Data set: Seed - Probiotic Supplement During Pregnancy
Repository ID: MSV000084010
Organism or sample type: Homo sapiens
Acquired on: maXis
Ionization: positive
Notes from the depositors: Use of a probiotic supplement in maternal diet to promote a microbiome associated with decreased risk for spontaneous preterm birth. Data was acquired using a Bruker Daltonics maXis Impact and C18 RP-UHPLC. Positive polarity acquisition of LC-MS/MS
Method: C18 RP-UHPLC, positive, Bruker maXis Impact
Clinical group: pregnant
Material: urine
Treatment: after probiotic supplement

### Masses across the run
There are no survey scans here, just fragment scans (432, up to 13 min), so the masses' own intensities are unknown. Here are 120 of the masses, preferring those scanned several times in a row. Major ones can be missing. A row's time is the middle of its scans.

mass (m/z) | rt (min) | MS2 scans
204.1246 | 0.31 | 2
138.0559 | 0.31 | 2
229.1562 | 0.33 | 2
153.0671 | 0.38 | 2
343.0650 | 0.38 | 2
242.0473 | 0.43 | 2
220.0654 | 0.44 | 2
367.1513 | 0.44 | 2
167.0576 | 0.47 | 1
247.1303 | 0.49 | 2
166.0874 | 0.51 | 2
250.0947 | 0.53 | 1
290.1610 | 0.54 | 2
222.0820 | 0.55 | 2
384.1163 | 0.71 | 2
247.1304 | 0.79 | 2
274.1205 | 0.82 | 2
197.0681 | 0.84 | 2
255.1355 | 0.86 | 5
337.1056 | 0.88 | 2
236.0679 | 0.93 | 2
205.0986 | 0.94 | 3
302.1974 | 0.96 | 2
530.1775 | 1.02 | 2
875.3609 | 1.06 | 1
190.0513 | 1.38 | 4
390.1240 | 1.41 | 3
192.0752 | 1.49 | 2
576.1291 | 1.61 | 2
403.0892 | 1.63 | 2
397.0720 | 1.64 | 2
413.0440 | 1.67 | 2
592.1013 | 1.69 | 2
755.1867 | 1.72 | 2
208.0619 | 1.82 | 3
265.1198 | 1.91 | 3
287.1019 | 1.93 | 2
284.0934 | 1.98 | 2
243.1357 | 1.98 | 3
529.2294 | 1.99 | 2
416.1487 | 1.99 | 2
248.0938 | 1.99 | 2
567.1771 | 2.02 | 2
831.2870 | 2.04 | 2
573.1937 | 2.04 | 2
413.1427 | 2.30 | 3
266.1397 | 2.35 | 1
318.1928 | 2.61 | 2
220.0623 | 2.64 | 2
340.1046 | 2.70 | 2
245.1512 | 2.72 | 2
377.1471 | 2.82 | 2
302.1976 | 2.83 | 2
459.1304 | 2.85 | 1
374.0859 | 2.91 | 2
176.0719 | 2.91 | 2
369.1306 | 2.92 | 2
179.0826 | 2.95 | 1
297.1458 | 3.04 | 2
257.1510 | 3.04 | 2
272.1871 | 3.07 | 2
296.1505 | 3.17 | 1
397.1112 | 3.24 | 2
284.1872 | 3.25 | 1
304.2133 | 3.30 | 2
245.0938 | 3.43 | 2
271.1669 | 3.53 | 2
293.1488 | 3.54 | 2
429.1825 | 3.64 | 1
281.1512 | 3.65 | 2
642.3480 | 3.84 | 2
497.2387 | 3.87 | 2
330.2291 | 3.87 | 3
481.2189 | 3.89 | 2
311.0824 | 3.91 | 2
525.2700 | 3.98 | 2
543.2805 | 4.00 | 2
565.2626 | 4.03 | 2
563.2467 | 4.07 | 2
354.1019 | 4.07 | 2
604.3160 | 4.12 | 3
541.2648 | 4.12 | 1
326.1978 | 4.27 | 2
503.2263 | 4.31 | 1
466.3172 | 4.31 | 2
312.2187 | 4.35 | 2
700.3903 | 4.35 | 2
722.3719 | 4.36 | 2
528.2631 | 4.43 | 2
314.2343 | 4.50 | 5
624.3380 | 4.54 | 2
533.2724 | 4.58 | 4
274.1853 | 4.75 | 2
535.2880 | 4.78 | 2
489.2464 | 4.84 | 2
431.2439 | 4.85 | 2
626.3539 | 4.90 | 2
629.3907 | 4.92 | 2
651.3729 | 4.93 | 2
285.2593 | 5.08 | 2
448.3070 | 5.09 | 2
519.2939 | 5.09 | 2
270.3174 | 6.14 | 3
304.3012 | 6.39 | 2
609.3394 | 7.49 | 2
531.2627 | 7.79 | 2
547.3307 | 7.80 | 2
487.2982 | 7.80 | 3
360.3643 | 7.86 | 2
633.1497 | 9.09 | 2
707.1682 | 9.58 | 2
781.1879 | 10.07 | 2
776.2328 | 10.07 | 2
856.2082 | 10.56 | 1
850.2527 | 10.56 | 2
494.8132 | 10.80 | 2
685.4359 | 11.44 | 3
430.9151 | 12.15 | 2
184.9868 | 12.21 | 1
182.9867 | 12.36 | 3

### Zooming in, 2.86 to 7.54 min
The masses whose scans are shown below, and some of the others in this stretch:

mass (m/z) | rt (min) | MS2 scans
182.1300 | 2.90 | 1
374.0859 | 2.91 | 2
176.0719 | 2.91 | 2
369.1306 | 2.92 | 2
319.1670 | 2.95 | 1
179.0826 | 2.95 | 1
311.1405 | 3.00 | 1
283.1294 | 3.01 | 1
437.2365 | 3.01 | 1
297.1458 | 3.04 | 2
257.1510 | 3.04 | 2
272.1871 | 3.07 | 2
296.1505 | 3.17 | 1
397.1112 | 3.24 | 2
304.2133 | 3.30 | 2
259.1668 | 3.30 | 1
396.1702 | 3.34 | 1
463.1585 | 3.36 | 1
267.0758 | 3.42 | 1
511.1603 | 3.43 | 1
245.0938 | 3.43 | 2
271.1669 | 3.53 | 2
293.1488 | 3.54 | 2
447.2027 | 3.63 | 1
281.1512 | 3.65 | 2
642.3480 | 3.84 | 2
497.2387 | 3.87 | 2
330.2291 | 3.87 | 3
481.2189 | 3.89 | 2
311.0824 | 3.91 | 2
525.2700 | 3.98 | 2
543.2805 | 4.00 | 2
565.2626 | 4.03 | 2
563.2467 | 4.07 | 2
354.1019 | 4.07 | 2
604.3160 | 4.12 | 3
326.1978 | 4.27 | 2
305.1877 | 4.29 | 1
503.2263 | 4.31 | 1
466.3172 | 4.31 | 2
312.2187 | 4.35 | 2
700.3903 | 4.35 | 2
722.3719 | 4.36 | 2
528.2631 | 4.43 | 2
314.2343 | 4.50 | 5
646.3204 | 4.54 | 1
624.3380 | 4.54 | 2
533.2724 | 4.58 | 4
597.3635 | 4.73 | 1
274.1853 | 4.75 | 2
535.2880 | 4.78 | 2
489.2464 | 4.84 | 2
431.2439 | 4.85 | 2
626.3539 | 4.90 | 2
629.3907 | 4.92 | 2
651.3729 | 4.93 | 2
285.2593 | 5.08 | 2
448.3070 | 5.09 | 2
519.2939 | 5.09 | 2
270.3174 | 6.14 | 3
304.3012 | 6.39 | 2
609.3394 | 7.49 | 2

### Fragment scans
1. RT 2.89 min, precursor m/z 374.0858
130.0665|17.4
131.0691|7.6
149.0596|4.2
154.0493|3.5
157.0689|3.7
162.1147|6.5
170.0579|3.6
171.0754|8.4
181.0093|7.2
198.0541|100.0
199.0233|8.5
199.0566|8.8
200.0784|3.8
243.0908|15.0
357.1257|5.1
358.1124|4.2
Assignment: Ion C16H17NNaO8+, likely [M+Na]+ of C16H17NO8; structure open. Estimated probability 0.84.
Peaks:
  198.0541: C10H9NNaO2+ (loss of C6H8O6)
  130.0665: C9H8N+

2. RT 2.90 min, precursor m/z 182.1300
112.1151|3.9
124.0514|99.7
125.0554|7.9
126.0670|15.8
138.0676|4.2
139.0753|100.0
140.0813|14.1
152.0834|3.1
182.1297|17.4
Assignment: Ion C9H16N3O+, likely [M+H]+ of C9H15N3O; structure open. Estimated probability 0.98.
Peaks:
  182.1297: C9H16N3O+ precursor
  138.0676: C6H8N3O+ (loss of C3H8)
  126.0670: C5H8N3O+ (loss of C4H8)
  124.0514: C5H6N3O+ (loss of C4H10)

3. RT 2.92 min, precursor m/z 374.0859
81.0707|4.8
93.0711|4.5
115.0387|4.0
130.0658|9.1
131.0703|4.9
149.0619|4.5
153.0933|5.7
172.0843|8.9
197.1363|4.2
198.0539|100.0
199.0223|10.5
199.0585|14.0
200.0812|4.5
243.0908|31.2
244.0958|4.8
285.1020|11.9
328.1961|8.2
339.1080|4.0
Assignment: Ion C16H17NNaO8+, likely [M+Na]+ of C16H17NO8; structure open. Estimated probability 0.83.
Peaks:
  199.0223: C6H8NaO6+ (loss of C10H9NO2)
  198.0539: C10H9NNaO2+ (loss of C6H8O6)
  153.0933: C9H13O2+
  149.0619: C9H9O2+
  131.0703: C6H11O3+
  130.0658: C9H8N+
  93.0711: C7H9+
  81.0707: C6H9+

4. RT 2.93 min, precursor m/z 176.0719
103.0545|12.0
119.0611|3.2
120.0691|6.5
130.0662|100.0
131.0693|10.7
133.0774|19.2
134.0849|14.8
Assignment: Ion C10H10NO2+, likely [M+H]+ of C10H9NO2; structure open. A better scan would help confirm this. Estimated probability 0.92.
Peaks:
  130.0662: C9H8N+ (loss of CH2O2)
  103.0545: C8H7+ (loss of C2H3NO2)

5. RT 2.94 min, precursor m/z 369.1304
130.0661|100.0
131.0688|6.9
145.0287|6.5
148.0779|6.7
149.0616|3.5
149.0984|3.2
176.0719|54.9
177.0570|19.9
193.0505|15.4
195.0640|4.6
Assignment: Appears at about the same time as scan 1, and the two masses fit one molecule, C16H17NO8, as [M+Na]+ there and [M+NH4]+ here. The ion is then C16H21N2O8+.
Candidates for C16H17NO8 [M+NH4]+, with the chance of each:
  Indolylacetylglucuronide, O=C(Cc1c[nH]c2ccccc12)OC1OC(C(=O)O)C(O)C(O)C1O, p=0.13
  O=C(O)Cc1cn(C2OC(C(=O)O)C(O)C(O)C2O)c2ccccc12 (in silico), p=0.04
  other, p=0.83
Peaks:
  195.0640: C5H11N2O6+ (loss of C11H10O2)
  193.0505: C10H9O4+ (loss of C6H12N2O4)
  177.0570: C10H9O3+ (loss of C6H12N2O5)
  176.0719: C10H10NO2+ (loss of C6H11NO6)
  148.0779: C9H10NO+
  145.0287: C9H5O2+
  130.0661: C9H8N+

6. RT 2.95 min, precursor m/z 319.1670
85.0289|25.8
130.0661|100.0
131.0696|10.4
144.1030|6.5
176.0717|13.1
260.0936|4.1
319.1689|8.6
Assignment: Tentatively C[N+](C)(C)CC(CC(=O)[O-])OC(=O)Cc1c[nH]c2ccccc12 (C17H22N2O4, [M+H]+). Estimated probability 0.64. Class: Indoles and derivatives.
Candidates for C17H22N2O4 [M+H]+, with the chance of each:
  C[N+](C)(C)CC(CC(=O)[O-])OC(=O)Cc1c[nH]c2ccccc12, p=0.64
  other, p=0.36
Peaks:
  319.1689: C17H23N2O4+ precursor
  260.0936: C14H14NO4+ (loss of C3H9N)
  176.0717: C10H10NO2+ (loss of C7H13NO2)
  144.1030: C7H14NO2+ (loss of C10H9NO2)
  130.0661: C9H8N+ (loss of C8H15NO4)
  85.0289: C4H5O2+

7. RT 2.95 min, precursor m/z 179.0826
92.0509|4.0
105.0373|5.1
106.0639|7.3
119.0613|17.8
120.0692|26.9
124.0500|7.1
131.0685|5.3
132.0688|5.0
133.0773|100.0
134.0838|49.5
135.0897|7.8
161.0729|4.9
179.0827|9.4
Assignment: Ion formula C9H11N2O2+; adduct and structure open. Estimated probability 0.99.
Peaks:
  179.0827: C9H11N2O2+ precursor
  161.0729: C9H9N2O+ (loss of H2O)
  133.0773: C8H9N2+ (loss of CH2O2)
  119.0613: C7H7N2+ (loss of C2H4O2)
  92.0509: C6H6N+ (loss of C3H5NO2)

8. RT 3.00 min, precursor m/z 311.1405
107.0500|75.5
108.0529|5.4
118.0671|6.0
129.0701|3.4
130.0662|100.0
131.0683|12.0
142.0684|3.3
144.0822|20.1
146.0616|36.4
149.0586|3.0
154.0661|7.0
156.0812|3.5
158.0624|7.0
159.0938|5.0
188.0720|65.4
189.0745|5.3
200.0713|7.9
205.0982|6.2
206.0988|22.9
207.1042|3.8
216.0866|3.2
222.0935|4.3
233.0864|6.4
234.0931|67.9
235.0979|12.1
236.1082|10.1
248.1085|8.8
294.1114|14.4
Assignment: Tentatively O=C(O)C(Cc1c[nH]c2ccccc12)NCc1ccc(O)cc1 or a related isomer (C18H18N2O3, [M+H]+). Estimated probability 0.51.
Candidates for C18H18N2O3 [M+H]+, with the chance of each:
  O=C(O)C(Cc1c[nH]c2ccccc12)NCc1ccc(O)cc1, p=0.28
  O=C(O)C(Cc1c[nH]c2ccccc12)NCc1ccccc1O, p=0.04
  other, p=0.68
Peaks:
  248.1085: C17H14NO+ (loss of CH5NO2)
  236.1082: C16H14NO+ (loss of C2H5NO2)
  234.0931: C16H12NO+ (loss of C2H7NO2)
  222.0935: C15H12NO+ (loss of C3H7NO2)
  206.0988: C15H12N+ (loss of C3H7NO3)
  205.0982: C11H13N2O2+ (loss of C7H6O)
  200.0713: C12H10NO2+ (loss of C6H9NO)
  188.0720: C11H10NO2+ (loss of C7H9NO)
  159.0938: C10H11N2+ (loss of C8H8O3)
  158.0624: C10H8NO+ (loss of C8H11NO2)
  154.0661: C11H8N+ (loss of C7H11NO3)
  146.0616: C9H8NO+ (loss of C9H11NO2)
  144.0822: C10H10N+ (loss of C8H9NO3)
  130.0662: C9H8N+ (loss of C9H11NO3)
  118.0671: C8H8N+ (loss of C10H11NO3)
  107.0500: C7H7O+

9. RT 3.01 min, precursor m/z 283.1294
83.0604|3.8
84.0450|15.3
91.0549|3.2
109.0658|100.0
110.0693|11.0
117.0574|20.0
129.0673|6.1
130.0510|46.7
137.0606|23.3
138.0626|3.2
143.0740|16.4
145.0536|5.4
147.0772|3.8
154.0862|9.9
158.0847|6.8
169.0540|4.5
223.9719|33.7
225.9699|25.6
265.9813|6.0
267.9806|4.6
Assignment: Ion C13H19N2O5+, likely [M+H]+ of C13H18N2O5; structure open. Estimated probability 0.79. Class: Carboxylic acids and derivatives. A better scan would help confirm this.
Peaks:
  154.0862: C8H12NO2+ (loss of C5H7NO3)
  137.0606: C8H9O2+ (loss of C5H10N2O3)
  130.0510: C5H8NO3+ (loss of C8H11NO2)
  129.0673: C5H9N2O2+ (loss of C8H10O3)
  109.0658: C7H9O+ (loss of C6H10N2O4)
  84.0450: C4H6NO+ (loss of C9H13NO4)

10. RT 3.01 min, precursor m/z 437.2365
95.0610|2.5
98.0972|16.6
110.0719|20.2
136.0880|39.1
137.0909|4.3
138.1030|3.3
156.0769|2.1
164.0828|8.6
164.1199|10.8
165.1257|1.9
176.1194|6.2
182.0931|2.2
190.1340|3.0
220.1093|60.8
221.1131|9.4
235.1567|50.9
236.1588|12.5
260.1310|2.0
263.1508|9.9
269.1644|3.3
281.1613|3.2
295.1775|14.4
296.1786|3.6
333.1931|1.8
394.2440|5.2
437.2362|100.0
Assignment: Likely Nonaethylene glycol, OCCOCCOCCOCCOCCOCCOCCOCCOCCO (C18H38O10, [M+Na]+). This ion alone may not settle the call. Estimated probability 0.71.
Peaks:
  437.2362: C18H38NaO10+ precursor
  295.1775: C13H27O7+ (loss of C5H11NaO3)
  281.1613: C12H25O7+ (loss of C6H13NaO3)
  263.1508: C12H23O6+
  235.1567: C11H23O5+

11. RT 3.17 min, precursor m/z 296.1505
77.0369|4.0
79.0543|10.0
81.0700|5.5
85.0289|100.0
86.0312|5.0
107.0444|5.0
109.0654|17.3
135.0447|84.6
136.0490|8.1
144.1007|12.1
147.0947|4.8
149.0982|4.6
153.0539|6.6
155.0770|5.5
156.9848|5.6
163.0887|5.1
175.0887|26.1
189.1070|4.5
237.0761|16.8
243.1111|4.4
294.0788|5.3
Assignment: Best ion formula, uncertain: C15H22NO5+. Estimated probability 0.89. Class: Benzene and substituted derivatives.
Peaks:
  237.0761: C12H13O5+ (loss of C3H9N)
  149.0982: C10H13O+ (loss of C5H9NO4)
  135.0447: C8H7O2+ (loss of C7H15NO3)
  109.0654: C7H9O+ (loss of C8H13NO4)
  85.0289: C4H5O2+
  81.0700: C6H9+
  79.0543: C6H7+

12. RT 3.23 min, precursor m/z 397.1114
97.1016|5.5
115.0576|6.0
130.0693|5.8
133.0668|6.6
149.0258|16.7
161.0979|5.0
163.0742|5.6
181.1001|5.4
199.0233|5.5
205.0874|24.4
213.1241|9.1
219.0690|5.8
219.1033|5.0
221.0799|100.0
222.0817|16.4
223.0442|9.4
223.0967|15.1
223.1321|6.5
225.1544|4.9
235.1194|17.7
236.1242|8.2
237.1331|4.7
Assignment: Best ion formula, uncertain: C16H22NaO10+. A better scan would help confirm this. Estimated probability 0.89.
Peaks:
  235.1194: C10H19O6+ (loss of C6H3NaO4)
  223.0442: C5H12NaO8+ (loss of C11H10O2)
  221.0799: C10H14NaO4+ (loss of C6H8O6)
  219.1033: C13H15O3+ (loss of C3H7NaO7)
  205.0874: C12H13O3+ (loss of C4H9NaO7)
  163.0742: C8H12NaO2+
  161.0979: C11H13O+
  149.0258: C8H5O3+
  133.0668: C9H9O+
  97.1016: C7H13+

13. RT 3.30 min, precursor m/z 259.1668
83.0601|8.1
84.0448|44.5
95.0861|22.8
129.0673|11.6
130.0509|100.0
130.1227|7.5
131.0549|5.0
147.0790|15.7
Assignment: Tentatively 4-methylhexanoylglutamine, CCC(C)CCC(=O)NC(CCC(N)=O)C(=O)O or a related isomer (C12H22N2O4, [M+H]+). Estimated probability 0.52. Class: Carboxylic acids and derivatives.
Peaks:
  130.1227: C7H16NO+ (loss of C5H7NO3)
  130.0509: C5H8NO3+ (loss of C7H15NO)
  129.0673: C5H9N2O2+ (loss of C7H14O2)
  95.0861: C7H11+ (loss of C5H12N2O4)
  84.0448: C4H6NO+ (loss of C8H17NO3)
  83.0601: C4H7N2+ (loss of C8H16O4)

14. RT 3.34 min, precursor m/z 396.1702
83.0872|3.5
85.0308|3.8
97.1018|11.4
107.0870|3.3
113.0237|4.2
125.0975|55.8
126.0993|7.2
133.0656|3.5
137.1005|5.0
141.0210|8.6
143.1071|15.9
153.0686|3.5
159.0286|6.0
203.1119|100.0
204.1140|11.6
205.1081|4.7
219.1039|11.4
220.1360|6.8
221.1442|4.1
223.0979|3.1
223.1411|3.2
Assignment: Best ion formula, uncertain: C16H30NO8S+. Estimated probability 0.78.
Peaks:
  220.1360: C13H18NO2+
  219.1039: C13H15O3+
  205.1081: C9H17O5+ (loss of C7H13NO3S)
  203.1119: C10H19O2S+ (loss of C6H11NO6)
  143.1071: C8H15O2+
  125.0975: C8H13O+
  113.0237: C5H5O3+
  97.1018: C7H13+

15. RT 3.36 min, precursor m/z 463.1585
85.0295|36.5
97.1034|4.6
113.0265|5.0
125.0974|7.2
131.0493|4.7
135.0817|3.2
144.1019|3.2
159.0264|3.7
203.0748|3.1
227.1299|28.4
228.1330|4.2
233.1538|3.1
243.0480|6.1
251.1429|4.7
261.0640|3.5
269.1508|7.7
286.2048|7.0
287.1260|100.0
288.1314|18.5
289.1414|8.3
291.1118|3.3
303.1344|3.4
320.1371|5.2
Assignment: Ion C21H28NaO10+, likely [M+Na]+ of C21H28O10; structure open. Estimated probability 0.87.
Peaks:
  289.1414: C15H22NaO4+ (loss of C6H6O6)
  287.1260: C15H20NaO4+ (loss of C6H8O6)
  269.1508: C16H22NaO2+ (loss of C5H6O8)
  227.1299: C12H19O4+
  131.0493: C9H7O+
  125.0974: C8H13O+
  85.0295: C4H5O2+

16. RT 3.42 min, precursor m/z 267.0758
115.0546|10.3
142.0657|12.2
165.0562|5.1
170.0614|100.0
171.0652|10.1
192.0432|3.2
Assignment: Best ion formula, uncertain: C13H12N2NaO3+. Estimated probability 0.78.
Candidates for C13H12N2O3 [M+Na]+, with the chance of each:
  2-[3-(1H-indol-2-yl)prop-2-enoylamino]acetic acid, O=C(O)CNC(=O)C=Cc1cc2ccccc2[nH]1, p=0.15
  Indolyl-3-acryloylglycine, O=C(O)CNC(=O)C=Cc1c[nH]c2ccccc12, p=0.05
  other, p=0.80
Peaks:
  170.0614: C11H8NO+ (loss of C2H4NNaO2)
  165.0562: C9H9O3+ (loss of C4H3N2Na)
  142.0657: C10H8N+ (loss of C3H4NNaO3)
  115.0546: C9H7+ (loss of C4H5N2NaO3)

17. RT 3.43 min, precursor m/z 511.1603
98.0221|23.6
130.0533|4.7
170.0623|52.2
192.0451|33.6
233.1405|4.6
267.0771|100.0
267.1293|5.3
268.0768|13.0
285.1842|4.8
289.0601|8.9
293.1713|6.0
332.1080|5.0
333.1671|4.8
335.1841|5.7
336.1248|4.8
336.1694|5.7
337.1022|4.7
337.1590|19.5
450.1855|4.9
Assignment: Best ion formula, uncertain: C26H24N4NaO6+. Estimated probability 0.81.
Peaks:
  170.0623: C11H8NO+
  98.0221: C2H5NNaO2+

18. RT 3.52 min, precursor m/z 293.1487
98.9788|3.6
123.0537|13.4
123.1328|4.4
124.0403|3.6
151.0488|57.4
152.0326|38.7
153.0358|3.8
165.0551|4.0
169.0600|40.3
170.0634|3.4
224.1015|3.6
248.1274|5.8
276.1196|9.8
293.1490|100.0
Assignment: A weak lead: FA 8:1 amide of glutamine, C13H22N2O4, [M+Na]+. Estimated probability 0.56.
Peaks:
  293.1490: C13H22N2NaO4+ precursor
  248.1274: C12H19NNaO3+ (loss of CH3NO)
  169.0600: C5H10N2NaO3+ (loss of C8H12O)
  165.0551: C9H9O3+
  152.0326: C5H7NNaO3+ (loss of C8H15NO)
  151.0488: C5H8N2NaO2+ (loss of C8H14O2)
  124.0403: C6H6NO2+ (loss of C7H16NNaO2)
  123.0537: C4H8N2NaO+ (loss of C9H14O3)

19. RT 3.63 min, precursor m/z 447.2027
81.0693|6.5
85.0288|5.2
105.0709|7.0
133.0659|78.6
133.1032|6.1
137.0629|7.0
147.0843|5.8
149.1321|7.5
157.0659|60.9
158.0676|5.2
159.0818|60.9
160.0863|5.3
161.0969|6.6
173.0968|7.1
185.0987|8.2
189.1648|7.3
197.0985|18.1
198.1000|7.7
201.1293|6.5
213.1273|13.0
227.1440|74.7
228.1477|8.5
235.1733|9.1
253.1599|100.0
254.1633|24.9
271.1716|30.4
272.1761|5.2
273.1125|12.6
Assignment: Ion formula C24H31O8+; adduct and structure open. Estimated probability 0.91. Class: Steroids and steroid derivatives.
Peaks:
  273.1125: C16H17O4+ (loss of C8H14O4)
  271.1716: C18H23O2+ (loss of C6H8O6)
  253.1599: C18H21O+ (loss of C6H10O7)
  227.1440: C16H19O+
  213.1273: C15H17O+
  201.1293: C14H17O+
  197.0985: C14H13O+
  189.1648: C14H21+
  185.0987: C13H13O+
  173.0968: C12H13O+
  161.0969: C11H13O+
  159.0818: C11H11O+
  157.0659: C11H9O+
  149.1321: C11H17+
  133.1032: C10H13+
  133.0659: C9H9O+
  105.0709: C8H9+
  85.0288: C4H5O2+
  81.0693: C6H9+

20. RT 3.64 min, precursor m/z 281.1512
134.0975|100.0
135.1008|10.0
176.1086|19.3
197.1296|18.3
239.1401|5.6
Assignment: Ion formula C14H21N2O4+; adduct and structure open. Estimated probability 0.98. Class: Carboxylic acids and derivatives.
Candidates for C14H20N2O4 [M+H]+, with the chance of each:
  CC(=O)NC(CCCCn1c(C)ccc1C=O)C(=O)O (in silico), p=0.14
  CC(=O)NC1C=CC(CCC(NC(C)=O)C(=O)O)C=C1, p=0.09
  CC(=O)NC(CCCCn1cccc1C(C)=O)C(=O)O (in silico), p=0.04
  other, p=0.73
Peaks:
  239.1401: C12H19N2O3+ (loss of C2H2O)
  197.1296: C10H17N2O2+ (loss of C4H4O2)
  176.1086: C11H14NO+ (loss of C3H7NO3)
  134.0975: C9H12N+ (loss of C5H9NO4)

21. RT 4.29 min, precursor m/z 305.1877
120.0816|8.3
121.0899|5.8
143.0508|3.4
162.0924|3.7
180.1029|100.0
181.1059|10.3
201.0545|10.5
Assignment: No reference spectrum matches. Candidate ion formulas, none certain: C17H25N2O3+ 0.40. Low-mass fragments fit 120.0816 C8H10N+.

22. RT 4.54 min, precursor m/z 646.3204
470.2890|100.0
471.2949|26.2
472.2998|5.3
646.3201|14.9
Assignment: Ion C32H49NNaO11+, likely [M+Na]+ of C32H49NO11; structure open. This ion alone may not settle the call. Estimated probability 0.73.
Peaks:
  646.3201: C32H49NNaO11+ precursor
  470.2890: C26H41NNaO5+ (loss of C6H8O6)

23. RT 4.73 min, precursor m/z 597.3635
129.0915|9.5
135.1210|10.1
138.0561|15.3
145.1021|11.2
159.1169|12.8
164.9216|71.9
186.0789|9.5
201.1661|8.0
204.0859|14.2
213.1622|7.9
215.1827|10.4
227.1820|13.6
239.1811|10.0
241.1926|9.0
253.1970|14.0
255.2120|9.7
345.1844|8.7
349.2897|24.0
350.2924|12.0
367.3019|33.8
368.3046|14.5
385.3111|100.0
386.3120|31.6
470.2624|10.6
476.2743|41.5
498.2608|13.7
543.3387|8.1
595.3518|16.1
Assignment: Best ion formula, uncertain: C32H53O10+. This ion alone may not settle the call.

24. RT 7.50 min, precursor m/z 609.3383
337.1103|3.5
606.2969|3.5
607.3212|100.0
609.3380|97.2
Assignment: Best ion formula, uncertain: C34H48NaO8+. The selected precursor is its M+2 isotope peak. Estimated probability 0.52.

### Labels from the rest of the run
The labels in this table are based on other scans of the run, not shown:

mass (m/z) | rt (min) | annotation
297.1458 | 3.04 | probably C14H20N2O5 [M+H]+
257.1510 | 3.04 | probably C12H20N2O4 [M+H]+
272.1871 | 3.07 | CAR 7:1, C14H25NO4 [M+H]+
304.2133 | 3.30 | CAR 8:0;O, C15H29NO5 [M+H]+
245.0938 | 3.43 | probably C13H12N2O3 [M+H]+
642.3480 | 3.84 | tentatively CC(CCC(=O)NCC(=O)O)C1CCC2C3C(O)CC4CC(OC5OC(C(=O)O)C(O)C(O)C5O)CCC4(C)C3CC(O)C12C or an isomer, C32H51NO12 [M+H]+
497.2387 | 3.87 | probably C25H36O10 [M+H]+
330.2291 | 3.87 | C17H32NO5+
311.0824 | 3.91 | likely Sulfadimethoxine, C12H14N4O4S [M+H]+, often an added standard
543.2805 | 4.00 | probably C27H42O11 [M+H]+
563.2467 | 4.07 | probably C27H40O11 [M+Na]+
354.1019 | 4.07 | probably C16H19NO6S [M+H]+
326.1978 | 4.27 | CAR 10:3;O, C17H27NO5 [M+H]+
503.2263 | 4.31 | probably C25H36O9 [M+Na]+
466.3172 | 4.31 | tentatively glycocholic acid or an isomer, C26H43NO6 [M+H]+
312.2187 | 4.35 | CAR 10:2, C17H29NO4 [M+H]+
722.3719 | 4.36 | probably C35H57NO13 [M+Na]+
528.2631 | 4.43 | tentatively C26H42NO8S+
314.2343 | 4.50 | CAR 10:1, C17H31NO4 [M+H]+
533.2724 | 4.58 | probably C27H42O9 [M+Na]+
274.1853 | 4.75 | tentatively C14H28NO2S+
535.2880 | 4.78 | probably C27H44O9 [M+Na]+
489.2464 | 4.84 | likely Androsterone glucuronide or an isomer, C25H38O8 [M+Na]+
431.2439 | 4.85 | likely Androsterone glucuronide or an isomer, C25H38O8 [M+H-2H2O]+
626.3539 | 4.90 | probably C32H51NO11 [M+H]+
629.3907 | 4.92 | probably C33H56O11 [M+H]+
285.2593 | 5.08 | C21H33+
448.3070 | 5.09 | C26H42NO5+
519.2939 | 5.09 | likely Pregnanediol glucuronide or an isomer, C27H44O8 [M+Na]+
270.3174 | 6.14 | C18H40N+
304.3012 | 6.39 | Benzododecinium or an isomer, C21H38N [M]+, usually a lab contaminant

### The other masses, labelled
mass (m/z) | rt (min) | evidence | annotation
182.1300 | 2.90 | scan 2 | probably C9H15N3O [M+H]+
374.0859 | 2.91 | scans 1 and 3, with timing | probably [M+Na]+ of the molecule that gives 369.1306 (C16H17NO8)
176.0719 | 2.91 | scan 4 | probably C10H9NO2 [M+H]+
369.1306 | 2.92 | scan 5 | probably C16H17NO8 [M+NH4]+
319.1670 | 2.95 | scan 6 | tentatively C[N+](C)(C)CC(CC(=O)[O-])OC(=O)Cc1c[nH]c2ccccc12, C17H22N2O4 [M+H]+
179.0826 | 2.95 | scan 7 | C9H11N2O2+
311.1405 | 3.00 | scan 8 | tentatively O=C(O)C(Cc1c[nH]c2ccccc12)NCc1ccc(O)cc1 or an isomer, C18H18N2O3 [M+H]+
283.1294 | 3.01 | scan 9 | probably C13H18N2O5 [M+H]+
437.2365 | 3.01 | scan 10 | likely Nonaethylene glycol, C18H38O10 [M+Na]+, usually a lab contaminant
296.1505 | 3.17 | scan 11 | tentatively C15H22NO5+
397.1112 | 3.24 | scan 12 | tentatively C16H22NaO10+
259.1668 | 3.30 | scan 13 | tentatively 4-methylhexanoylglutamine or an isomer, C12H22N2O4 [M+H]+
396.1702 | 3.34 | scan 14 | tentatively C16H30NO8S+
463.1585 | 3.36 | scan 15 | probably C21H28O10 [M+Na]+
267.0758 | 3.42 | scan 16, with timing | probably [M+Na]+ of the molecule that gives 245.0938 (C13H12N2O3)
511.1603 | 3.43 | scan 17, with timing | probably [2M+Na]+ of the molecule that gives 245.0938 (C13H12N2O3)
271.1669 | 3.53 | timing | probably [M+H]+ of the molecule that gives 293.1488 (tentatively FA 8:1 amide of glutamine)
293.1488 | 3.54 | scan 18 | tentatively FA 8:1 amide of glutamine, C13H22N2O4 [M+Na]+
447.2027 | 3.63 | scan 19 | C24H31O8+
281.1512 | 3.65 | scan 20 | C14H21N2O4+
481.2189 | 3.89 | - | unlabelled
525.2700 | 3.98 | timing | probably [M+H-H2O]+ of the molecule that gives 543.2805 (C27H42O11)
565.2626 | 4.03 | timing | probably [M+Na]+ of the molecule that gives 543.2805 (C27H42O11)
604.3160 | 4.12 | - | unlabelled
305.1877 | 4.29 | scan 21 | unlabelled
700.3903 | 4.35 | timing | probably [M+H]+ of the molecule that gives 722.3719 (C35H57NO13)
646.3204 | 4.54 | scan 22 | probably C32H49NO11 [M+Na]+
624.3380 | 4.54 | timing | probably [M+H]+ of the molecule that gives 646.3204 (C32H49NO11)
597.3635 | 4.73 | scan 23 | tentatively C32H53O10+
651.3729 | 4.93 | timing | probably [M+Na]+ of the molecule that gives 629.3907 (C33H56O11)
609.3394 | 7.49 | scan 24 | perhaps an isotope peak of C34H48NaO8+

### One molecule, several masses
- At 2.92 min, 2 masses probably come from one molecule, C16H17NO8: 369.1306 [M+NH4]+ and 374.0859 [M+Na]+.
- At 3.43 min, 3 masses probably come from one molecule, C13H12N2O3: 245.0938 [M+H]+, 267.0758 [M+Na]+ and 511.1603 [2M+Na]+.
- At 3.54 min, 2 masses probably come from one molecule, tentatively FA 8:1 amide of glutamine (C13H22N2O4): 293.1488 [M+Na]+ and 271.1669 [M+H]+.
- At 4.00 min, 3 masses probably come from one molecule, C27H42O11: 543.2805 [M+H]+, 565.2626 [M+Na]+ and 525.2700 [M+H-H2O]+.
- At 4.36 min, 2 masses probably come from one molecule, C35H57NO13: 722.3719 [M+Na]+ and 700.3903 [M+H]+.
- At 4.54 min, 2 masses probably come from one molecule, C32H49NO11: 646.3204 [M+Na]+ and 624.3380 [M+H]+.
- At 4.92 min, 2 masses probably come from one molecule, C33H56O11: 629.3907 [M+H]+ and 651.3729 [M+Na]+.